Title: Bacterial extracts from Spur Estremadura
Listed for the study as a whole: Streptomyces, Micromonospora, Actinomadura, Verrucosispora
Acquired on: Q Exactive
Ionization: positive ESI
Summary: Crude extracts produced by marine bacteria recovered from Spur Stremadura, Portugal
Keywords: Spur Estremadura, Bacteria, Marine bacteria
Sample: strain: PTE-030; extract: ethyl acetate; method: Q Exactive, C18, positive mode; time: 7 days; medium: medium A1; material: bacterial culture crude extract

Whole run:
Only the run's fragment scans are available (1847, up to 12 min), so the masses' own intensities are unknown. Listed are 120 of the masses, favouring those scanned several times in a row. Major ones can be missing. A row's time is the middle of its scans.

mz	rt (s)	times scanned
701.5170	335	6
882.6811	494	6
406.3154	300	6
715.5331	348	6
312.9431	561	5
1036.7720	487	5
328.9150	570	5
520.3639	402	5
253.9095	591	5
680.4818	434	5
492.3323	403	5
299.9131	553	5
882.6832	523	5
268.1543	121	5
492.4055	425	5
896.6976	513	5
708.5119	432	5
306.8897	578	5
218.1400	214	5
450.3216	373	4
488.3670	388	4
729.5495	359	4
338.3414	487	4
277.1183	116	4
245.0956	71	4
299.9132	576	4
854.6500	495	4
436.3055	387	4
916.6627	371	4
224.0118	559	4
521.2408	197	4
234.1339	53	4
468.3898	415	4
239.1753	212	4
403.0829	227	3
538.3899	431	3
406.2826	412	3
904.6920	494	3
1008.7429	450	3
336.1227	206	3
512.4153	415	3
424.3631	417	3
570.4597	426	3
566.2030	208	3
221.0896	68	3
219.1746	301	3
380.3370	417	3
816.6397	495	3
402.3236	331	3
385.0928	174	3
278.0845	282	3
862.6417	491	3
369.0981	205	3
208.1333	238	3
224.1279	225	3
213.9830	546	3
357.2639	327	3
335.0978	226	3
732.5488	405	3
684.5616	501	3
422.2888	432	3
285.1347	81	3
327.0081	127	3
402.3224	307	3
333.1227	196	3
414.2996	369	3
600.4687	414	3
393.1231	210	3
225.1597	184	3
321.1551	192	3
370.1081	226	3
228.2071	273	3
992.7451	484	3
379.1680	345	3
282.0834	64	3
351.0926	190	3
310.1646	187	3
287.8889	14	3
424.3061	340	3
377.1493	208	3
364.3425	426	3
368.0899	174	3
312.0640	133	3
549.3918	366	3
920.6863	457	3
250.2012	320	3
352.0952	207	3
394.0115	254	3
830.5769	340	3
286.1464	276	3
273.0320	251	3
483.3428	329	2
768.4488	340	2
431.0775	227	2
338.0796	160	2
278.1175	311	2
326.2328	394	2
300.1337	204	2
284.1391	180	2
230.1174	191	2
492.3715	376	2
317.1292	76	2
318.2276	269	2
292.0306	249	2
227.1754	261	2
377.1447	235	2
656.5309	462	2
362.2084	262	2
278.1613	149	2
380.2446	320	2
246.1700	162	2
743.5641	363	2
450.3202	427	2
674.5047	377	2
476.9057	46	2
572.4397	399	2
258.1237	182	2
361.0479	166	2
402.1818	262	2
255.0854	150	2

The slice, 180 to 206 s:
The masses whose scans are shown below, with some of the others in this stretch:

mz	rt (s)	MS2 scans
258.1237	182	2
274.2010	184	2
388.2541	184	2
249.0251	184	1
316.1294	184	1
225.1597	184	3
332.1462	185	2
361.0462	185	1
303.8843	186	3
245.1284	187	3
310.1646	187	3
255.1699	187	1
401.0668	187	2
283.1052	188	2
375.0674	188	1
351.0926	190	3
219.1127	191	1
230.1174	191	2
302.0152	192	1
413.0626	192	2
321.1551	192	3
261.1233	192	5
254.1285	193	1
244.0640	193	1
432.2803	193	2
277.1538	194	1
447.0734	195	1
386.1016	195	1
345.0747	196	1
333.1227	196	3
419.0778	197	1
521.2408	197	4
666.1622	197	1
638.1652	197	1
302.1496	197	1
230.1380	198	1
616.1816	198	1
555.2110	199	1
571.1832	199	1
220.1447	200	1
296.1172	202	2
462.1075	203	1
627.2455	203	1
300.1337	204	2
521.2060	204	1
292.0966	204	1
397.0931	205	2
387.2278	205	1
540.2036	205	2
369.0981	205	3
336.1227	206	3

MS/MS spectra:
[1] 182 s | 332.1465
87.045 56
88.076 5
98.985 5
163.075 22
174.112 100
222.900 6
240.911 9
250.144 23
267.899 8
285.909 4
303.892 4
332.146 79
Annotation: Likely formula C16H23NO5 ([M+Na]+, ion C16H23NNaO5+). This ion alone may not settle the call.
Peak assignments: 87.045 C4H7O2+; 88.076 C4H10NO+; 163.075 C10H11O2+; 174.112 C8H16NO3+; 250.144 C14H20NO3+ loss of C2H3NaO2; 332.146 C16H23NNaO5+ precursor

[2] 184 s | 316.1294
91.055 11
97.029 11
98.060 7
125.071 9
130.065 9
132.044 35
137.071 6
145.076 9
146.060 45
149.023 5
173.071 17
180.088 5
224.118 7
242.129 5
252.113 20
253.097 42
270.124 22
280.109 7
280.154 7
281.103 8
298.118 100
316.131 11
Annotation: Likely formula C16H17N3O4 ([M+H]+, ion C16H18N3O4+).
Chance of each structure for C16H17N3O4 [M+H]+: Asperochramide D, O=C1NC(CC2(O)C(=O)Nc3ccccc32)C(=O)N2CCCC12 (34%); O=C1C2CC3(O)c4cccc(O)c4NC3N2C(=O)C2CCCN12 (in silico) (3%); other (63%)
Peak assignments: 91.055 C7H7+; 97.029 C5H5O2+; 98.060 C5H8NO+; 125.071 C6H9N2O+; 130.065 C9H8N+; 132.044 C8H6NO+; 137.071 C7H9N2O+; 145.076 C9H9N2+; 146.060 C9H8NO+; 149.023 C8H5O3+; 173.071 C10H9N2O+; 224.118 C14H14N3+ loss of C2H4O4; 242.129 C14H16N3O+ loss of C2H2O3; 252.113 C15H14N3O+ loss of CH2O2 + H2O; 253.097 C15H13N2O2+ loss of CH5NO2; 270.124 C15H16N3O2+ loss of CH2O2; 280.109 C16H14N3O2+ loss of 2 H2O; 298.118 C16H16N3O3+ loss of H2O; 316.131 C16H18N3O4+ precursor

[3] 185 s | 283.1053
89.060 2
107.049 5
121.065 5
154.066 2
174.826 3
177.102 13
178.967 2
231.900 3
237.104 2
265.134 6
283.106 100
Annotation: Likely formula C14H16N2O3 ([M+Na]+, ion C14H16N2NaO3+).
Peak assignments: 107.049 C7H7O+; 121.065 C8H9O+; 154.066 C11H8N+; 177.102 C10H13N2O+; 283.106 C14H16N2NaO3+ precursor

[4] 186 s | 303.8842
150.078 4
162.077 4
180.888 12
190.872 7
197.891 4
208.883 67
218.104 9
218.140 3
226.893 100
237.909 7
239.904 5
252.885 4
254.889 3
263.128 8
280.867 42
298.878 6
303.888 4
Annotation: Likely inorganic or metal-containing ion.

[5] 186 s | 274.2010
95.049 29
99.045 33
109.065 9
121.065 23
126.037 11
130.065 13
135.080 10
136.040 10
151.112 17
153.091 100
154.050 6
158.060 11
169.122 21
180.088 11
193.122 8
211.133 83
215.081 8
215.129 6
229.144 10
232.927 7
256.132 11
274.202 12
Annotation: Small ions: 99.045 C5H7O2+. Candidate ion formulas, none certain: C14H28NO4+ 0.14.

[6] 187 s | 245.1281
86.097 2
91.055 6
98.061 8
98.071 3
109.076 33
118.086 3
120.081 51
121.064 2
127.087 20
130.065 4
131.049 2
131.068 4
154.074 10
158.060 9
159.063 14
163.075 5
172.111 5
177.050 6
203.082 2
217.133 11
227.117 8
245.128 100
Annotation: The ion is C14H17N2O2+.
Peak assignments: 91.055 C7H7+; 98.061 C5H8NO+; 109.076 C6H9N2+; 118.086 C5H12NO2+; 120.081 C8H10N+; 127.087 C6H11N2O+; 130.065 C9H8N+; 154.074 C7H10N2O2+•; 158.060 C10H8NO+ loss of C4H9NO; 163.075 C10H11O2+ loss of C4H6N2; 172.111 C12H14N+ loss of C2H3NO2; 217.133 C13H17N2O+ loss of CO; 227.117 C14H15N2O+ loss of H2O; 245.128 C14H17N2O2+ precursor

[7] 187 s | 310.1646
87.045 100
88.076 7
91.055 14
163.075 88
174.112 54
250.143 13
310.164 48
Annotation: Appears at about the same time as scan 1, and together they fit one molecule, C16H23NO5, as [M+Na]+ there and [M+H]+ here. So this ion is probably C16H24NO5+.
Peak assignments: 87.045 C4H7O2+; 88.076 C4H10NO+; 91.055 C7H7+; 163.075 C10H11O2+; 174.112 C8H16NO3+; 250.143 C14H20NO3+ loss of C2H4O2; 310.164 C16H24NO5+ precursor

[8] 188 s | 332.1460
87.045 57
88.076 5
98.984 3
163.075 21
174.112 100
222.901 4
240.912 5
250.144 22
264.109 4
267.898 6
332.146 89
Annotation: Likely formula C16H23NO5 ([M+Na]+, ion C16H23NNaO5+). This ion alone may not settle the call.
Peak assignments: 87.045 C4H7O2+; 88.076 C4H10NO+; 163.075 C10H11O2+; 174.112 C8H16NO3+; 250.144 C14H20NO3+ loss of C2H3NaO2; 332.146 C16H23NNaO5+ precursor

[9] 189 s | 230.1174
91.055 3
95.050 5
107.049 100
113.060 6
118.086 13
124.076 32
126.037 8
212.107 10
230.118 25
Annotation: The ion is C14H16NO2+.
Peak assignments: 95.050 C6H7O+; 107.049 C7H7O+; 113.060 C6H9O2+; 124.076 C7H10NO+; 212.107 C14H14NO+ loss of H2O; 230.118 C14H16NO2+ precursor

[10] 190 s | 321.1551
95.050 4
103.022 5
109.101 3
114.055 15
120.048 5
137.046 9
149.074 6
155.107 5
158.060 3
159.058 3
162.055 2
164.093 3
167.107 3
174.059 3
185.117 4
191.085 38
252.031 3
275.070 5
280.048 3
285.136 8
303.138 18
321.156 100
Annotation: Small ions: 155.107 C9H15O2+, 114.055 C5H8NO2+, 109.101 C8H13+, 95.050 C6H7O+.

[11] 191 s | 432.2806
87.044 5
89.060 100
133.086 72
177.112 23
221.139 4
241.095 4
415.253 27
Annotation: Likely Nonaethylene glycol, OCCOCCOCCOCCOCCOCCOCCOCCOCCO (C18H38O10, [M+NH4]+).
Chance of each structure for C18H38O10 [M+NH4]+: Nonaethylene glycol, OCCOCCOCCOCCOCCOCCOCCOCCOCCO (88%); other (12%)
Peak assignments: 87.044 C4H7O2+; 89.060 C4H9O2+; 133.086 C6H13O3+; 177.112 C8H17O4+; 221.139 C10H21O5+; 415.253 C18H39O10+ loss of NH3

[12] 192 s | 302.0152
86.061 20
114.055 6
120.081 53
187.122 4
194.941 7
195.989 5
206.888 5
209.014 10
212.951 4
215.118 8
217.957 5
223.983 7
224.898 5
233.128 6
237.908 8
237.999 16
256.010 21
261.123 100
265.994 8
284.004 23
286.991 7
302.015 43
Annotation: Losses from the precursor: H2O to 284.004, CH2O2 to 256.010, CH2O2 + H2O to 237.999. Small ions: 86.061 C4H8NO+.

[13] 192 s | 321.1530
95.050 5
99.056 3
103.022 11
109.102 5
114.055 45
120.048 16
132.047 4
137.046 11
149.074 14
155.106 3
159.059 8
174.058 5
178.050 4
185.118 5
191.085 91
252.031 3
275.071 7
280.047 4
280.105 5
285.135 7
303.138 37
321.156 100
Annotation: Small ions: 114.055 C5H8NO2+, 109.102 C8H13+, 95.050 C6H7O+.

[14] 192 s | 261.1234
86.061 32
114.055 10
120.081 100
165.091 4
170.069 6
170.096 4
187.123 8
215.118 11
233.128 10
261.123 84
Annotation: C14H16N2O3, [M+H]+: cyclo(-L-Phe-D-6-Hyp) or an isomer (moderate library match). O=C1C(Cc2ccccc2)NC(=O)C2(O)CCCN12 Alternative with the same formula: cyclo(Phe-4-Hyp) (O=C1NC(Cc2ccccc2)C(=O)N2CC(O)CC12).
Peak assignments: 86.061 C4H8NO+; 114.055 C5H8NO2+; 120.081 C8H10N+; 170.096 C12H12N+ loss of C2H5NO3; 187.123 C12H15N2+ loss of C2H2O3; 215.118 C13H15N2O+ loss of CH2O2; 261.123 C14H17N2O3+ precursor

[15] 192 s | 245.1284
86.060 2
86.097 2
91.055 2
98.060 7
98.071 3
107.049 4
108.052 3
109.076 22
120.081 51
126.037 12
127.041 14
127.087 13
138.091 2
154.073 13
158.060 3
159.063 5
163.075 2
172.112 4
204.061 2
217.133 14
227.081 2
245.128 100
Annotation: Likely cyclo(L-Phe-D-Pro), O=C1NC(Cc2ccccc2)C(=O)N2CCCC12 or a close isomer (C14H16N2O2, [M+H]+).
Peak assignments: 86.097 C5H12N+; 91.055 C7H7+; 98.060 C5H8NO+; 107.049 C7H7O+; 109.076 C6H9N2+; 120.081 C8H10N+; 127.041 C9H5N+•; 127.087 C6H11N2O+; 154.073 C7H10N2O2+•; 158.060 C10H8NO+ loss of C4H9NO; 163.075 C10H11O2+ loss of C4H6N2; 172.112 C12H14N+ loss of C2H3NO2; 217.133 C13H17N2O+ loss of CO; 245.128 C14H17N2O2+ precursor

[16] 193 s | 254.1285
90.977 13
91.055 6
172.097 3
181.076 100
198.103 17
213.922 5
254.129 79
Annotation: Likely formula C15H15N3O ([M+H]+, ion C15H16N3O+).
Chance of each structure for C15H15N3O [M+H]+: CCC(=O)NCc1nccc2c1[nH]c1ccccc12 (in silico) (17%); other (83%)
Peak assignments: 91.055 C7H7+; 181.076 C12H9N2+ loss of C3H7NO; 198.103 C12H12N3+ loss of C3H4O; 254.129 C15H16N3O+ precursor

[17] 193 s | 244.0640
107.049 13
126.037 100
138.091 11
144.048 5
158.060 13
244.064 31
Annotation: Candidate ion formulas, none certain: C10H14NO4S+ 0.89. If right, neutral C10H13NO4S, [M+H]+. Assuming C10H14NO4S+: assigned product ions: 158.060 C10H8NO+, 144.048 C6H10NOS+, 138.091 C8H12NO+, 126.037 C6H8NS+, 107.049 C7H7O+.

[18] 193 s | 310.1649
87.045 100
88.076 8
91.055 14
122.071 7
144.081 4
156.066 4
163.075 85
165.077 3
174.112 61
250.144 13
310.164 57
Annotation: Appears at about the same time as scan 1, and the two masses fit one molecule, C16H23NO5, as [M+Na]+ there and [M+H]+ here. That would make the ion C16H24NO5+.
Peak assignments: 87.045 C4H7O2+; 88.076 C4H10NO+; 91.055 C7H7+; 163.075 C10H11O2+; 174.112 C8H16NO3+; 250.144 C14H20NO3+ loss of C2H4O2; 310.164 C16H24NO5+ precursor

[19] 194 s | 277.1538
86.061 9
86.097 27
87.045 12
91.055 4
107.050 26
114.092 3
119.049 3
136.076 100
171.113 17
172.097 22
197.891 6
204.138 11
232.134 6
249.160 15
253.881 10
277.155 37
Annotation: Tentative: Cyclo(Tyr-Leu) (C15H20N2O3, [M+H]+), CC(C)CC1NC(=O)C(Cc2ccc(O)cc2)NC1=O, or a close isomer.
Peak assignments: 86.097 C5H12N+; 91.055 C7H7+; 107.050 C7H7O+; 114.092 C6H12NO+; 119.049 C8H7O+; 136.076 C8H10NO+; 171.113 C8H15N2O2+; 204.138 C13H18NO+ loss of C2H3NO2; 232.134 C14H18NO2+ loss of CH3NO; 249.160 C14H21N2O2+ loss of CO; 277.155 C15H21N2O3+ precursor

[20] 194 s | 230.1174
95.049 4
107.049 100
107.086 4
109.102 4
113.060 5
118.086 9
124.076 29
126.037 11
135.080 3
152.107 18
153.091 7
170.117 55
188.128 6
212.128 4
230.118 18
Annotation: The ion is C14H16NO2+.
Peak assignments: 107.049 C7H7O+; 109.102 C8H13+; 113.060 C6H9O2+; 124.076 C7H10NO+; 153.091 C9H13O2+ loss of C5H3N; 230.118 C14H16NO2+ precursor

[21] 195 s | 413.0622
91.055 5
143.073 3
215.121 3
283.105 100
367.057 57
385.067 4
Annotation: Losses from the precursor: CH2O2 to 367.057. Small ions: 91.055 C7H7+. Candidate ion formulas, none certain: C14H18N2NaO9S+ 0.09.

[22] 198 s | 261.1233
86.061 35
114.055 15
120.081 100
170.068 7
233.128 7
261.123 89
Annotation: C14H16N2O3, [M+H]+: cyclo(Phe-4-Hyp) or an isomer (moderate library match). OC1CC2C(=O)NC(Cc3ccccc3)C(=O)N2C1 The spectrum does not separate it from cyclo(-L-Phe-D-6-Hyp) (O=C1C(Cc2ccccc2)NC(=O)C2(O)CCCN12).
Peak assignments: 114.055 C5H8NO2+; 120.081 C8H10N+; 233.128 C13H17N2O2+ loss of CO; 261.123 C14H17N2O3+ precursor

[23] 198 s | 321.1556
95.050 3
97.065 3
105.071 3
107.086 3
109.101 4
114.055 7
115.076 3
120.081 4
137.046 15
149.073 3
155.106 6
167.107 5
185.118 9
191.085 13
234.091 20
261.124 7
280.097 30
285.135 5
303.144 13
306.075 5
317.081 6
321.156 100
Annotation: Losses from the precursor: 2 H2O to 285.135. Small ions: 120.081 C8H10N+, 115.076 C6H11O2+, 114.055 C5H8NO2+, 109.101 C8H13+, 107.086 C8H11+, 105.071 C8H9+, 97.065 C6H9O+, 95.050 C6H7O+.

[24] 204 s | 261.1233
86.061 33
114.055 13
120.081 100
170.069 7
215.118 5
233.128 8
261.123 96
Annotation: The ion is C14H17N2O3+.
Peak assignments: 86.061 C4H8NO+; 114.055 C5H8NO2+; 120.081 C8H10N+; 215.118 C13H15N2O+ loss of CH2O2; 233.128 C13H17N2O2+ loss of CO; 261.123 C14H17N2O3+ precursor

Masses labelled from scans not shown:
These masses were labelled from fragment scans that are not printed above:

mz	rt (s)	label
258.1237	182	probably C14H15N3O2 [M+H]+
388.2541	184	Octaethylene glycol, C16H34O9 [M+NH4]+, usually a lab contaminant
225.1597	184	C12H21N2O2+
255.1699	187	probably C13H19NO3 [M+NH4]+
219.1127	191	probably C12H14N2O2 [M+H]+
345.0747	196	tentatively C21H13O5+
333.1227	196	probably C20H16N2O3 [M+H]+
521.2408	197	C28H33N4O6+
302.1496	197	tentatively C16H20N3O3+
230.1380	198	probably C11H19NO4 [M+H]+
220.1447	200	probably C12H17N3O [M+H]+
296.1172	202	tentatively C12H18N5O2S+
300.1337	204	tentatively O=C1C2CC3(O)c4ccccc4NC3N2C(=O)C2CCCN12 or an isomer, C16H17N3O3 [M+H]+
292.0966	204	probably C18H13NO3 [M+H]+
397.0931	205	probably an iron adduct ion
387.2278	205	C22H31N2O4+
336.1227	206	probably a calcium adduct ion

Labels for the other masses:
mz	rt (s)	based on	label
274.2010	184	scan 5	unknown
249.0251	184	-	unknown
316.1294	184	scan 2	probably C16H17N3O4 [M+H]+
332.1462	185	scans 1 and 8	probably C16H23NO5 [M+Na]+
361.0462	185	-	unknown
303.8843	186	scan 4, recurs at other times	probably an inorganic or metal-containing ion (perhaps background, or a peak's tail)
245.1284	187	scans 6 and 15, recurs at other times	likely cyclo(L-Phe-D-Pro) or an isomer, C14H16N2O2 [M+H]+ (perhaps background, or a peak's tail)
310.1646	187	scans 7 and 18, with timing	probably [M+H]+ of the molecule that gives 332.1462 (C16H23NO5)
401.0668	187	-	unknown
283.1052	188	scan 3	probably C14H16N2O3 [M+Na]+
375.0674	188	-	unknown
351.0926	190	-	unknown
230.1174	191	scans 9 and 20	C14H16NO2+
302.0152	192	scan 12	unknown
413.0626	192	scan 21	unknown
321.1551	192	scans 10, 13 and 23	unknown
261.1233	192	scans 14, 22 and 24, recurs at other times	tentatively cyclo(-L-Phe-D-6-Hyp) or an isomer, C14H16N2O3 [M+H]+ (perhaps background, or a peak's tail)
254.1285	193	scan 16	probably C15H15N3O [M+H]+
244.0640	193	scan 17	unknown
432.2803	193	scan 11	likely Nonaethylene glycol, C18H38O10 [M+NH4]+, usually a lab contaminant
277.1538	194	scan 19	tentatively Cyclo(Tyr-Leu) or an isomer, C15H20N2O3 [M+H]+
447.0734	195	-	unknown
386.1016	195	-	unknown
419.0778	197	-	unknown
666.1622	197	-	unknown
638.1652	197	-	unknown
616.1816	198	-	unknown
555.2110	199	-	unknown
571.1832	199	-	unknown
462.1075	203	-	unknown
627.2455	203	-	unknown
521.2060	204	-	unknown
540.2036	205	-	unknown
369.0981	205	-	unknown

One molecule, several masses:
- At 185 s, 2 masses probably come from one molecule, C16H23NO5: 332.1462 [M+Na]+ and 310.1646 [M+H]+.